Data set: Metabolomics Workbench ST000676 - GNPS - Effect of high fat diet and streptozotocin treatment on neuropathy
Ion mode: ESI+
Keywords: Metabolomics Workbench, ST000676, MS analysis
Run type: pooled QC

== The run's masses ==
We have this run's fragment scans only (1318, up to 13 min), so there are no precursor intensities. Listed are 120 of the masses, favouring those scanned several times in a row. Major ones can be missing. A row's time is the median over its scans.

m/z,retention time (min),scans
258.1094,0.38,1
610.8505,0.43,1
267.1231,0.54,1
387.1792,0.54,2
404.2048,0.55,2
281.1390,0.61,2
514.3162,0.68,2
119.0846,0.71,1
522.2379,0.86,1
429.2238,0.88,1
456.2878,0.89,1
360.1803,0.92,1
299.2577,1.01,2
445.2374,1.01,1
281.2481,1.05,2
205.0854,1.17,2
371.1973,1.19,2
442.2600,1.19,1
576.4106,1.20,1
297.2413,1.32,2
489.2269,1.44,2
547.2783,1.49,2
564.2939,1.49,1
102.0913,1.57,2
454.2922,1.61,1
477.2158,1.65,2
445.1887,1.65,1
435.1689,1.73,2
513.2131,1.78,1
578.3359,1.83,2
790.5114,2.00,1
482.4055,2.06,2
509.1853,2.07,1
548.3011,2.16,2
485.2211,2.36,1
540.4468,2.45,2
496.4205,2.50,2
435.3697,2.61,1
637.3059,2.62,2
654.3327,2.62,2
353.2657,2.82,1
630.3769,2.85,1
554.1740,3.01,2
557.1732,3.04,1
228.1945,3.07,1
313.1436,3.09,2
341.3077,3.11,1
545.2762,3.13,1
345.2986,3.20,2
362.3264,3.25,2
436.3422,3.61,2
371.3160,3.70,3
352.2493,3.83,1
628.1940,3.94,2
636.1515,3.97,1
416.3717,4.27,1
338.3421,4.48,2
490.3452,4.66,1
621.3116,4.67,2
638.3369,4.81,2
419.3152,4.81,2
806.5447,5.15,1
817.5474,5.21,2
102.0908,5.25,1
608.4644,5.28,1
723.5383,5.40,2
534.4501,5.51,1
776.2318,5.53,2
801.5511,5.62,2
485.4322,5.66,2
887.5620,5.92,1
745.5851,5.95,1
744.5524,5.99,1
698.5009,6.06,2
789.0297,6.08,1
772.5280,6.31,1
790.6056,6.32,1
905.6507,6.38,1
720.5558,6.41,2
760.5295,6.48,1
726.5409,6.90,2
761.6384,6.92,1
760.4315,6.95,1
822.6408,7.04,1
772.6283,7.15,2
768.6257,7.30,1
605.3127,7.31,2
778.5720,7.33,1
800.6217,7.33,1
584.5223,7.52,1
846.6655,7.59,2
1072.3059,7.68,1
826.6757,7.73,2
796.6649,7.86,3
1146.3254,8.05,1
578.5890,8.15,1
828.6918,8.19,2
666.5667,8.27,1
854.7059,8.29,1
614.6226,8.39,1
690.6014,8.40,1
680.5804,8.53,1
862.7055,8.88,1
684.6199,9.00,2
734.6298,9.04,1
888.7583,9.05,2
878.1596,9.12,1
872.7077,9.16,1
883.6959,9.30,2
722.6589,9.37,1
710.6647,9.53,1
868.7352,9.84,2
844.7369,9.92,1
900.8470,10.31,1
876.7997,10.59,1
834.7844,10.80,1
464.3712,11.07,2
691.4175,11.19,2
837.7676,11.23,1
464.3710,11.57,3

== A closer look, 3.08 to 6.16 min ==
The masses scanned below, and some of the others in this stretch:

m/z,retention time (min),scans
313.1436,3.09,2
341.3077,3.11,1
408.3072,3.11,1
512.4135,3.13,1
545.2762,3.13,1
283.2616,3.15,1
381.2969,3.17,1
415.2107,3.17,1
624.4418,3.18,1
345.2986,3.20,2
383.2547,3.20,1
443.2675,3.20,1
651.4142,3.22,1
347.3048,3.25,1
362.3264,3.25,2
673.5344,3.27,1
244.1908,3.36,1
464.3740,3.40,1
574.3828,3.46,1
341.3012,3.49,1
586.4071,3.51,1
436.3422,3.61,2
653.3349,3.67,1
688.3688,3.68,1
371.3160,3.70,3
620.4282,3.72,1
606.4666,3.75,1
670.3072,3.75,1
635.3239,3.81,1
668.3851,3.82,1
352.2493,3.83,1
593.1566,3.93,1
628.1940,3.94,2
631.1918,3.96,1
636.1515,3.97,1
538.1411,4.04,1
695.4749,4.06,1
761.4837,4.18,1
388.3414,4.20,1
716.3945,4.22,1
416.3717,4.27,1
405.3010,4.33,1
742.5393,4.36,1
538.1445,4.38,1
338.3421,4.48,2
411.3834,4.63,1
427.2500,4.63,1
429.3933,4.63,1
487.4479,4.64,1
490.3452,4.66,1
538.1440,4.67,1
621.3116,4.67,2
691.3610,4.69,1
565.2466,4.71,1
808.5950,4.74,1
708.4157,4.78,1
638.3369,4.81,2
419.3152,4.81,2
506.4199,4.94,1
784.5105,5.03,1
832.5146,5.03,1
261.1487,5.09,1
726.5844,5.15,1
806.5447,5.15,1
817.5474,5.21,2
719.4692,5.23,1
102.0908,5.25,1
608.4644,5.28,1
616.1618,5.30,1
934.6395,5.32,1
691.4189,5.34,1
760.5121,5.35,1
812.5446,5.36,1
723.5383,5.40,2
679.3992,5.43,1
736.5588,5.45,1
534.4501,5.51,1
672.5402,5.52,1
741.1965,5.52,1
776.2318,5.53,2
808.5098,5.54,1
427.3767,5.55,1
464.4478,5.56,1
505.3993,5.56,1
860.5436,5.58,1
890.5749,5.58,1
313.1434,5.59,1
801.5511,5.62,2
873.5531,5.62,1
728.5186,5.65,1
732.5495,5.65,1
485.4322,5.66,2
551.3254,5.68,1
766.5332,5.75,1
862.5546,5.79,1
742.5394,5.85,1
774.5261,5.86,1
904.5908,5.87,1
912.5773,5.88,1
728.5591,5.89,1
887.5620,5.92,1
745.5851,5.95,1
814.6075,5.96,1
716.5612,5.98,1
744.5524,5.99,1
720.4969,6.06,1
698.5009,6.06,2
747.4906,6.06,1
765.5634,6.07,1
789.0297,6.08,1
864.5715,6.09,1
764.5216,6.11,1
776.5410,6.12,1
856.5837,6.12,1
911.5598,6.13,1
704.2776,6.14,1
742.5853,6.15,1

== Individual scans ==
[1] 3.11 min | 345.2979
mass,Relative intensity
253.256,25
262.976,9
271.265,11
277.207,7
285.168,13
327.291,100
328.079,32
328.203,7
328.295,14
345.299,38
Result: Ion C20H41O4+, likely [M+H]+ of C20H40O4; structure open. Class: Glycerolipids. A better scan would help confirm this.
Peaks: m/z 327.291 C20H39O3+ loss of H2O; m/z 345.299 C20H41O4+ (precursor)

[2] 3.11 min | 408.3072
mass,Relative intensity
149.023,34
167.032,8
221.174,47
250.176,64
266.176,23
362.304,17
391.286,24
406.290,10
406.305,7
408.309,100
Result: Tentative composition C24H42NO4+. A better scan would help confirm this.
Peaks: m/z 149.023 C8H5O3+; m/z 221.174 C11H25O4+; m/z 266.176 C15H24NO3+; m/z 362.304 C23H40NO2+ loss of CH2O2; m/z 391.286 C24H39O4+ loss of NH3; m/z 408.309 C24H42NO4+ (precursor)

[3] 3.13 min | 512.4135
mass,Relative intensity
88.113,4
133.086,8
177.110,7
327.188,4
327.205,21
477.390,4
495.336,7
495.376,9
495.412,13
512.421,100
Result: Fragments with one fitting formula: 133.086 C6H13O3+, 88.113 C5H14N+. No formula scored well. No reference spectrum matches.

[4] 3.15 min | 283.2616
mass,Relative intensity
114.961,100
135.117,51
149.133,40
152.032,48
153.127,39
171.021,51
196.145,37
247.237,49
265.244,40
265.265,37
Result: No formula scored well. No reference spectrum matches.

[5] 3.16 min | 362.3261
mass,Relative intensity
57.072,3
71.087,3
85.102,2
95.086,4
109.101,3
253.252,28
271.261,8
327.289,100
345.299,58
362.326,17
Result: Appears at about the same time as scan 1, and together they fit one molecule, C20H40O4, as [M+H]+ there and [M+NH4]+ here. Probably MG 17:0, C20H40O4, as [M+NH4]+.
Peaks: m/z 95.086 C7H11+; m/z 253.252 C17H33O+; m/z 327.289 C20H39O3+ loss of H2O + NH3; m/z 345.299 C20H41O4+ loss of NH3; m/z 362.326 C20H44NO4+ (precursor)

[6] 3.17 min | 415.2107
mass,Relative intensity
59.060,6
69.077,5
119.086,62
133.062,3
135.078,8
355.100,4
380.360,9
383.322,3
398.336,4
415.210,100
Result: Tentative composition C24H31O6+.
Peaks: m/z 119.086 C9H11+; m/z 415.210 C24H31O6+ (precursor)
Ranked candidates: CCc1ccc(C2OC3COC(c4ccc(CC)cc4)OC3C(C(O)CO)O2)cc1 as [M+H]+ 0.23; Dimethyldibenzylidene sorbitol, Cc1ccc(C2OC3COC(c4ccc(C)c(C)c4)OC3C(C(O)CO)O2)cc1C as [M+H]+ 0.13; Schizandrin, COc1cc2c(c(OC)c1OC)-c1c(cc(OC)c(OC)c1OC)CC(C)(O)C(C)C2 as [M+H-H2O]+ 0.08; Cc1cc(C)cc(C2OC3COC(c4cc(C)cc(C)c4)OC3C(C(O)CO)O2)c1 as [M+H]+ 0.04; other 0.52

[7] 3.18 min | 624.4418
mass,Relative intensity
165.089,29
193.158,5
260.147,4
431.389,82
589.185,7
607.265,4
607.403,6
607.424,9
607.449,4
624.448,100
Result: Ion C35H62NO8+, likely [M+NH4]+ of C35H58O8; structure open. A better scan would help confirm this.
Peaks: m/z 193.158 C13H21O+; m/z 431.389 C29H51O2+; m/z 624.448 C35H62NO8+ (precursor)
Ranked candidates for C35H58O8 [M+NH4]+: Cc1c(C)c2c(c(C)c1OC1OC(C(=O)O)C(O)C(O)C1O)CCC(C)(CCCC(C)CCCC(C)CCCC(C)C)O2 (in silico) 0.15; other 0.85

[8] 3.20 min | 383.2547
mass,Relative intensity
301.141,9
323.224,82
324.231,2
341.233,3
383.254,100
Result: Comes out with scan 5, and the two masses fit one molecule, C20H40O4, as [M+NH4]+ there and [M+K]+ here. That would make the ion C20H40KO4+.

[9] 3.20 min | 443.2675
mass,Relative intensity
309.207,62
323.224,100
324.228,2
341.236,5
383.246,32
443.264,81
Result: Mass differences fit C2H4O2 to 383.246. Tentative formulas, best first: C21H39N4O4S+, score 0.15. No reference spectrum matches.

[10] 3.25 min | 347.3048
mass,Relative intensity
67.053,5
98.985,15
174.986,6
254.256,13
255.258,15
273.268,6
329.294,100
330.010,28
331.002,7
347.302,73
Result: Tentative composition C20H41O4+. What was isolated is the M+2 isotope of that ion.

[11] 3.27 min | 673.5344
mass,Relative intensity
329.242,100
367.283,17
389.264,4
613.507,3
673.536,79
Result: Tentative formulas, best first: C37H73N2O8+, score 0.20. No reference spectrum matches.

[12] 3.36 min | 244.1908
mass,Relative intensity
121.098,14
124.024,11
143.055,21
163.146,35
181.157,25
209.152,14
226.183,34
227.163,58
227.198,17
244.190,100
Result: Ion formula C13H26NO3+; adduct and structure open.

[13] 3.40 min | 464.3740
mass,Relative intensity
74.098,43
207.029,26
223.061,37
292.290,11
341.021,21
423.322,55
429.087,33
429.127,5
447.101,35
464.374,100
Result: Tentative composition C28H50NO4+. A better scan would help confirm this.

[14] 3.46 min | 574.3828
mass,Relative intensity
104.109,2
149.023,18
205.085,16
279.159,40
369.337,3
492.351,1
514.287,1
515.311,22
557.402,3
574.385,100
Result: Ion C28H58NNaO7P+, likely [M+Na]+ of C28H58NO7P; structure open. Class: Glycerophospholipids.
Peaks: m/z 149.023 C8H5O3+; m/z 205.085 C12H13O3+; m/z 279.159 C16H23O4+; m/z 369.337 C23H45O3+; m/z 515.311 C25H49NaO7P+ loss of C3H9N; m/z 574.385 C28H58NNaO7P+ (precursor)

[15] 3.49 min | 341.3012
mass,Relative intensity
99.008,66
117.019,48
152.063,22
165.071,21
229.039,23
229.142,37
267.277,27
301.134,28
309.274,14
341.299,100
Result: Mass differences fit CH4O to 309.274. Fragments with one fitting formula: 117.019 C4H5O4+, 99.008 C4H3O3+. No formula scored well. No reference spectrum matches.

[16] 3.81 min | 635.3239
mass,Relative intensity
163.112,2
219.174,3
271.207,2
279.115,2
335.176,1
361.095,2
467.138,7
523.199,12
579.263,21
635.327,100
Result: Mass differences fit C4H8 to 579.263. Fragments with one fitting formula: 163.112 C11H15O+. No formula scored well. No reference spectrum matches.

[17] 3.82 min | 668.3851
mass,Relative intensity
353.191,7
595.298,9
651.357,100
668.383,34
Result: Mass differences fit NH3 to 651.357. Tentative formulas, best first: C31H58NO14+, score 0.64. The first would be C31H54O14 as [M+NH4]+. Assuming C31H58NO14+: assigned product ions: 651.357 C31H55O14+, 595.298 C27H47O14+, 353.191 C26H25O+. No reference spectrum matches.

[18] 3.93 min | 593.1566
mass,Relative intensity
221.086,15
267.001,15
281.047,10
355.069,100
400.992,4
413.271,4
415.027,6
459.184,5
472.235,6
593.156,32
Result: Reads as siloxane background ion.

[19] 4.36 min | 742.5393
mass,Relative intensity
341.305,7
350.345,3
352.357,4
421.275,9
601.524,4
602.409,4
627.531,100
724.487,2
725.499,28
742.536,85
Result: Ion formula C41H77NO8P+; adduct and structure open. Class: Glycerophospholipids.
Peaks: m/z 341.305 C21H41O3+; m/z 742.536 C41H77NO8P+ (precursor)

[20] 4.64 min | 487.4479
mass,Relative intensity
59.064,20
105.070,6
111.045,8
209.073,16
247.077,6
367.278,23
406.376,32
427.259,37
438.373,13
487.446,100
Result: Fragments with one fitting formula: 111.045 C6H7O2+, 105.070 C8H9+. No formula scored well. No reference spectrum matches.

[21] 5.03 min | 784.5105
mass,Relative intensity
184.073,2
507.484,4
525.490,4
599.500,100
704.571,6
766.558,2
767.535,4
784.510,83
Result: Lipid: PS 36:4 (C42H74NO10P, [M+H]+).
Peaks: m/z 599.500 C39H67O4+; m/z 784.510 C42H75NO10P+ (precursor)

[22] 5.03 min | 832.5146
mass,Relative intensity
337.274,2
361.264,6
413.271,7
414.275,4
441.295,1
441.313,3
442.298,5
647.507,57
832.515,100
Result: PS 40:8, C46H74NO10P, [M+H]+; phosphatidylserine by its class-specific fragments. Only the total of carbons and double bonds is known.
Peaks: m/z 337.274 C21H37O3+; m/z 414.275 C22H41NO4P+; m/z 832.515 C46H75NO10P+ (precursor)

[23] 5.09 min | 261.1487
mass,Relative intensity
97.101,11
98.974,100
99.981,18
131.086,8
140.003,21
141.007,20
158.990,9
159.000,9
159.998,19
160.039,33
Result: Fragments with one fitting formula: 131.086 C10H11+, 97.101 C7H13+. No formula scored well. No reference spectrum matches.

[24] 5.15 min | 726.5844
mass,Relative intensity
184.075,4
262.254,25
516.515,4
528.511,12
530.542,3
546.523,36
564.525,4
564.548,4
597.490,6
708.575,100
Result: Ion formula C42H80NO8+; adduct and structure open. Class: Sphingolipids.
Peaks: m/z 184.075 C12H10NO+; m/z 262.254 C18H32N+; m/z 516.515 C35H66NO+; m/z 528.511 C36H66NO+; m/z 546.523 C36H68NO2+; m/z 564.548 C40H70N+; m/z 597.490 C39H65O4+; m/z 708.575 C42H78NO7+ loss of H2O

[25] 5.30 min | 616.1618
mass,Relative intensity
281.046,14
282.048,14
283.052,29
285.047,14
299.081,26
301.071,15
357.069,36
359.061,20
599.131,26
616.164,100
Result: Tentative formulas, best first: C24H30N3O16+, score 0.32. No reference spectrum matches.

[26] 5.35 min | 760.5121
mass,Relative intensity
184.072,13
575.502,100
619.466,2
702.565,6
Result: Lipid PS 34:2 (C40H74NO10P, [M+H]+); chains and positions are not fixed.
Peaks: m/z 184.072 C5H15NO4P+; m/z 575.502 C37H67O4+

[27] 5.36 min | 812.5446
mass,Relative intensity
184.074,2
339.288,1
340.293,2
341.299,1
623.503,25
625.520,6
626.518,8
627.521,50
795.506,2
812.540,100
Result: Ion formula C44H79NO10P+; adduct and structure open. Class: Glycerophospholipids.
Peaks: m/z 184.074 C5H15NO4P+; m/z 625.520 C41H69O4+; m/z 812.540 C44H79NO10P+ (precursor)

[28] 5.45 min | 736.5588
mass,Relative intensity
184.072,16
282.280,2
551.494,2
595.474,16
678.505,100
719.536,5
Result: Tentative formulas, best first: C45H74N3O5+, score 0.10. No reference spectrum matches.

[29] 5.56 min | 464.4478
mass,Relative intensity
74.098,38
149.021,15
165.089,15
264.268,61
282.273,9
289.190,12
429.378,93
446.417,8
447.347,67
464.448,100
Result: Fragments are those of a ceramide. Mass fits Cer 18:1;O2/12:0, C30H59NO3, as [M+H-H2O]+. Double-bond positions are not determined.
Peaks: m/z 264.268 C18H34N+; m/z 464.448 C30H58NO2+ (precursor)

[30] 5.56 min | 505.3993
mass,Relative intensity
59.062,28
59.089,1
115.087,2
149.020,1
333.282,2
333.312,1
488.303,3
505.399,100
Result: Tentative composition C30H53N2O4+. This ion alone may not settle the call.

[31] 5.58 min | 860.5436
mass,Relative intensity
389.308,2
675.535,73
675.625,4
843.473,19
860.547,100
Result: Lipid: PS 42:8 (C48H78NO10P, [M+H]+).

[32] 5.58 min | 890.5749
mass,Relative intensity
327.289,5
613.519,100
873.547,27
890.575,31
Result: phosphatidylinositol; PI 37:4; C46H81O13P; [M+NH4]+.
Peaks: m/z 327.289 C20H39O3+; m/z 613.519 C40H69O4+; m/z 873.547 C46H82O13P+ loss of NH3; m/z 890.575 C46H85NO13P+ (precursor)

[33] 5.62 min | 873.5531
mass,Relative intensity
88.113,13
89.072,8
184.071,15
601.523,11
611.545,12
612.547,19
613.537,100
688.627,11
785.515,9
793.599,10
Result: Elutes with scan 32, and together they fit one molecule, C46H81O13P, as [M+NH4]+ there and [M+H]+ here. That would make the ion C46H82O13P+.
Peaks: m/z 612.547 C41H72O3+•

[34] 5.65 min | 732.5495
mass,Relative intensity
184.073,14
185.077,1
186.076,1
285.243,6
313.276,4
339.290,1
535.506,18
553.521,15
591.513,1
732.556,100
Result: Lipid: PC 32:1 (C40H78NO8P, [M+H]+).
Peaks: m/z 184.073 C5H15NO4P+; m/z 285.243 C17H33O3+; m/z 313.276 C22H35N+•; m/z 339.290 C21H39O3+; m/z 535.506 C35H67O3+; m/z 732.556 C40H79NO8P+ (precursor)

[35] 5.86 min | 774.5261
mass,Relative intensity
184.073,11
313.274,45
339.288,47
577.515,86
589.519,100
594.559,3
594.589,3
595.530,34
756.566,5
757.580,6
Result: Fragments are those of a phosphatidylserine. Mass fits PS 35:2, C41H76NO10P, as [M+H]+. Only the total of carbons and double bonds is known.
Peaks: m/z 313.274 C19H37O3+; m/z 339.288 C21H39O3+; m/z 577.515 C37H69O4+; m/z 589.519 C38H69O4+; m/z 595.530 C37H71O5+

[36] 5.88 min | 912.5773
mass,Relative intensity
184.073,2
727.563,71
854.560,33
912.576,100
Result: Ion formula C52H83NO10P+; adduct and structure open.

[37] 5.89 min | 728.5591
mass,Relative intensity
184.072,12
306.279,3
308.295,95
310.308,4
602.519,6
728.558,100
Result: Ion C41H79NO7P+, likely [M+H]+ of C41H78NO7P; structure open. Class: Glycerophospholipids.
Peaks: m/z 184.072 C5H15NO4P+; m/z 308.295 C20H38NO+; m/z 728.558 C41H79NO7P+ (precursor)
Ranked candidates for C41H78NO7P [M+H]+: CCCCCC=CCC=CCCCCCCCCOCC(O)COP(=O)(O)OCCNC(=O)CCCCCCCCCC=CCCCCCC 0.10; other 0.90

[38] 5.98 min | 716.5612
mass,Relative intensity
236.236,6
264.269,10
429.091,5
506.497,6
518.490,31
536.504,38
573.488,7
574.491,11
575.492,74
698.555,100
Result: Ion C40H78NO9+, likely [M+H]+ of C40H77NO9; structure open. Class: Sphingolipids. A better scan would help confirm this.
Peaks: m/z 236.236 C16H30N+; m/z 264.269 C18H34N+; m/z 518.490 C34H64NO2+; m/z 536.504 C34H66NO3+; m/z 573.488 C37H65O4+; m/z 698.555 C40H76NO8+ loss of H2O

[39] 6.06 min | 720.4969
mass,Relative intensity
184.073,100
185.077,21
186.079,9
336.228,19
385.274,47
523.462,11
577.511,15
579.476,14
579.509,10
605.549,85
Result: Ion formula C41H71NO7P+; adduct and structure open. Class: Glycerophospholipids.
Peaks: m/z 184.073 C5H15NO4P+; m/z 336.228 C16H35NO4P+; m/z 385.274 C25H37O3+; m/z 579.476 C39H63O3+; m/z 579.509 C40H67O2+

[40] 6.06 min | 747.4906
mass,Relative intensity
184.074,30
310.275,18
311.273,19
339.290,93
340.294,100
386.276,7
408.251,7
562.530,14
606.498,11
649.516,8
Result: Tentative composition C41H73NaO8P+. This ion alone may not settle the call.
Peaks: m/z 311.273 C23H35+; m/z 339.290 C21H39O3+; m/z 649.516 C41H70NaO4+ loss of H3PO4

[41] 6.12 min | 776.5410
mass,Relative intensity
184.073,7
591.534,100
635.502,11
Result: [M+H]+ of PS 35:1, C41H78NO10P (rule-based lipid annotation). Sum composition; the individual chains are not resolved.
Peaks: m/z 591.534 C38H71O4+; m/z 635.502 C35H72O7P+

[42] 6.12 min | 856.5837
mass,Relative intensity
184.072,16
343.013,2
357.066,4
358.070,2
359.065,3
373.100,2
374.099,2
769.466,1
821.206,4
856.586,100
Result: Lipid: PC 42:9 (C50H82NO8P, [M+H]+).
Peaks: m/z 184.072 C5H15NO4P+; m/z 357.066 C22H14O3P+; m/z 374.099 C15H21NO8P+; m/z 856.586 C50H83NO8P+ (precursor)

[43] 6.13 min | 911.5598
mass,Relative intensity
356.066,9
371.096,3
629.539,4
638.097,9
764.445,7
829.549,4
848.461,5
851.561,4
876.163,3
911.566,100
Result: Tentative composition C47H85NaO13P+. A better scan would help confirm this.

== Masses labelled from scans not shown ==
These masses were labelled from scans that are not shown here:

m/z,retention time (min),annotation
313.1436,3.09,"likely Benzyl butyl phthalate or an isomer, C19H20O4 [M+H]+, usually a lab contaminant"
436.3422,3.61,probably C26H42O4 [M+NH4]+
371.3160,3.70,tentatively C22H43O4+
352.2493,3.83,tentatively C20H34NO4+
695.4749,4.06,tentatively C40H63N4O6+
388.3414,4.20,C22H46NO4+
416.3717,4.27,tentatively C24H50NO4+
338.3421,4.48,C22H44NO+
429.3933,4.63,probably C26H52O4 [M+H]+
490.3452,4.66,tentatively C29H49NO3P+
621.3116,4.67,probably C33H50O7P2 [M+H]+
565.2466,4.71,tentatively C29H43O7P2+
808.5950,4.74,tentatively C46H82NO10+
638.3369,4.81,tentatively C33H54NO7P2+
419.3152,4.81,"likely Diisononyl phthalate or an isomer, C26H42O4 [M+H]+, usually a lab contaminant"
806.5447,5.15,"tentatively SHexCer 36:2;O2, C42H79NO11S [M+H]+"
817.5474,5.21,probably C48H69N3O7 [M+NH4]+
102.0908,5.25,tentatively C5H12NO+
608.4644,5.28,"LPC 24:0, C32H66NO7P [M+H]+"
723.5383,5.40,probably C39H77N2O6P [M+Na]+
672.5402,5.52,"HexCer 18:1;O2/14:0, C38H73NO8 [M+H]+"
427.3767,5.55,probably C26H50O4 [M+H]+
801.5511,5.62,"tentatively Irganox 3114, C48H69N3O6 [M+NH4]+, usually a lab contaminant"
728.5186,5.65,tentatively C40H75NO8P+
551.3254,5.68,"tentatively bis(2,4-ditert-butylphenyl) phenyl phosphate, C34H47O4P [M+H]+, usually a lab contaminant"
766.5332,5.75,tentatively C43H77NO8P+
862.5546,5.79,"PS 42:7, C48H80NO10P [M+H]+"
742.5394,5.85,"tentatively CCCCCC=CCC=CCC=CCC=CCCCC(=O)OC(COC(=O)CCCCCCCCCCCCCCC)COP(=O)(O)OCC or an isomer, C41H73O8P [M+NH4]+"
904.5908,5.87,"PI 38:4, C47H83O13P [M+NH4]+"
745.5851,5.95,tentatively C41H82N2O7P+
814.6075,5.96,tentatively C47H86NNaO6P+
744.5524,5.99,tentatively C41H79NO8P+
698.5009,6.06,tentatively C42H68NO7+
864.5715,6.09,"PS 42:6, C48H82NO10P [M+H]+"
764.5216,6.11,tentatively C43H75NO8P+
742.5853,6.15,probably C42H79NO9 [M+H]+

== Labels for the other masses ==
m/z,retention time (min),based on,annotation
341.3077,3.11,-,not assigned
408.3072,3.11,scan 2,tentatively C24H42NO4+
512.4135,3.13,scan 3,not assigned
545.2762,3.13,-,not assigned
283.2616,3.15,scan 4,not assigned
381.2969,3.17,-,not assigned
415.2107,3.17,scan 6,tentatively C24H31O6+
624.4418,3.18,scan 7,probably C35H58O8 [M+NH4]+
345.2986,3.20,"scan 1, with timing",probably [M+H]+ of the molecule that gives 362.3264 (likely MG 17:0)
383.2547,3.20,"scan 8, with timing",probably [M+K]+ of the molecule that gives 362.3264 (likely MG 17:0)
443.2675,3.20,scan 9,not assigned
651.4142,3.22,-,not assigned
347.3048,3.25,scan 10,perhaps an isotope peak of C20H41O4+
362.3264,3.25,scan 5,"likely MG 17:0, C20H40O4 [M+NH4]+"
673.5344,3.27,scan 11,not assigned
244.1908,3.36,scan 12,probably C13H26NO3+
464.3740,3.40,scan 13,tentatively C28H50NO4+
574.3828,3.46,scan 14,probably C28H58NO7P [M+Na]+
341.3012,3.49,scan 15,not assigned
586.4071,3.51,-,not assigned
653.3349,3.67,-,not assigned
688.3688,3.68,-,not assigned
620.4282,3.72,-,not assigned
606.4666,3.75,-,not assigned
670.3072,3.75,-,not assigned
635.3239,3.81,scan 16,not assigned
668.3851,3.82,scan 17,not assigned
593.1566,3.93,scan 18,probably a siloxane background ion
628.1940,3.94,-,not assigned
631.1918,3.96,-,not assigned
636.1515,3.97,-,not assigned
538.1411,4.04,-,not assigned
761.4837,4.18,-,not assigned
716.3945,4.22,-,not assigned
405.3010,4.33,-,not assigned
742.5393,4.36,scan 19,C41H77NO8P+
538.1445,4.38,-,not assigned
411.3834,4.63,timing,probably [M+H-H2O]+ of the molecule that gives 429.3933 (C26H52O4)
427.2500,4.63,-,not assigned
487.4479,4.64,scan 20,not assigned
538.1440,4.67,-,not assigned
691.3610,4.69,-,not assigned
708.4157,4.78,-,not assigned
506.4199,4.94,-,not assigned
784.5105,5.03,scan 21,"PS 36:4, C42H74NO10P [M+H]+"
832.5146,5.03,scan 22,"PS 40:8, C46H74NO10P [M+H]+"
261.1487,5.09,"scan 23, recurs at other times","not assigned (perhaps background, or a peak's tail)"
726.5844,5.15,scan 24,C42H80NO8+
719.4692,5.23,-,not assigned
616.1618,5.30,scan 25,not assigned
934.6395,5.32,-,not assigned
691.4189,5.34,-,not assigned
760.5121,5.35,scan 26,"PS 34:2, C40H74NO10P [M+H]+"
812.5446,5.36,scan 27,C44H79NO10P+
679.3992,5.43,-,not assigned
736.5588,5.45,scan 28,not assigned
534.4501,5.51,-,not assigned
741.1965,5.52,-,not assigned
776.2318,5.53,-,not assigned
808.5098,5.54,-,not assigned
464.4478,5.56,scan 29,"Cer 18:1;O2/12:0, C30H59NO3 [M+H-H2O]+"
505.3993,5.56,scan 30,tentatively C30H53N2O4+
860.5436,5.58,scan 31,"PS 42:8, C48H78NO10P [M+H]+"
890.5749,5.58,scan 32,"PI 37:4, C46H81O13P [M+NH4]+"
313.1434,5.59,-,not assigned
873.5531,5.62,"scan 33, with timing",probably [M+H]+ of the molecule that gives 890.5749 (PI 37:4)
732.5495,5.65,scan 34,"PC 32:1, C40H78NO8P [M+H]+"
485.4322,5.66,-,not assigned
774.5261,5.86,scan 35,"PS 35:2, C41H76NO10P [M+H]+"
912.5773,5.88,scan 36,probably C52H83NO10P+
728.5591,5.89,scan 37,probably C41H78NO7P [M+H]+
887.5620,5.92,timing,probably [M+H]+ of the molecule that gives 904.5908 (PI 38:4)
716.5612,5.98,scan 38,probably C40H77NO9 [M+H]+
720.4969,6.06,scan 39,C41H71NO7P+
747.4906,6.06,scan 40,tentatively C41H73NaO8P+
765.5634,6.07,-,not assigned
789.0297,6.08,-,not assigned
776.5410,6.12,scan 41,"PS 35:1, C41H78NO10P [M+H]+"
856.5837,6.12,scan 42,"PC 42:9, C50H82NO8P [M+H]+"
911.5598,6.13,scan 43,tentatively C47H85NaO13P+
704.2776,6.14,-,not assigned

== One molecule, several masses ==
- At 3.25 min, 3 masses probably come from one molecule, likely MG 17:0 (C20H40O4): 362.3264 [M+NH4]+, 345.2986 [M+H]+ and 383.2547 [M+K]+.
- At 4.63 min, 2 masses probably come from one molecule, C26H52O4: 429.3933 [M+H]+ and 411.3834 [M+H-H2O]+.
- At 5.58 min, 2 masses probably come from one molecule, PI 37:4 (C46H81O13P): 890.5749 [M+NH4]+ and 873.5531 [M+H]+.
- At 5.87 min, 2 masses probably come from one molecule, PI 38:4 (C47H83O13P): 904.5908 [M+NH4]+ and 887.5620 [M+H]+.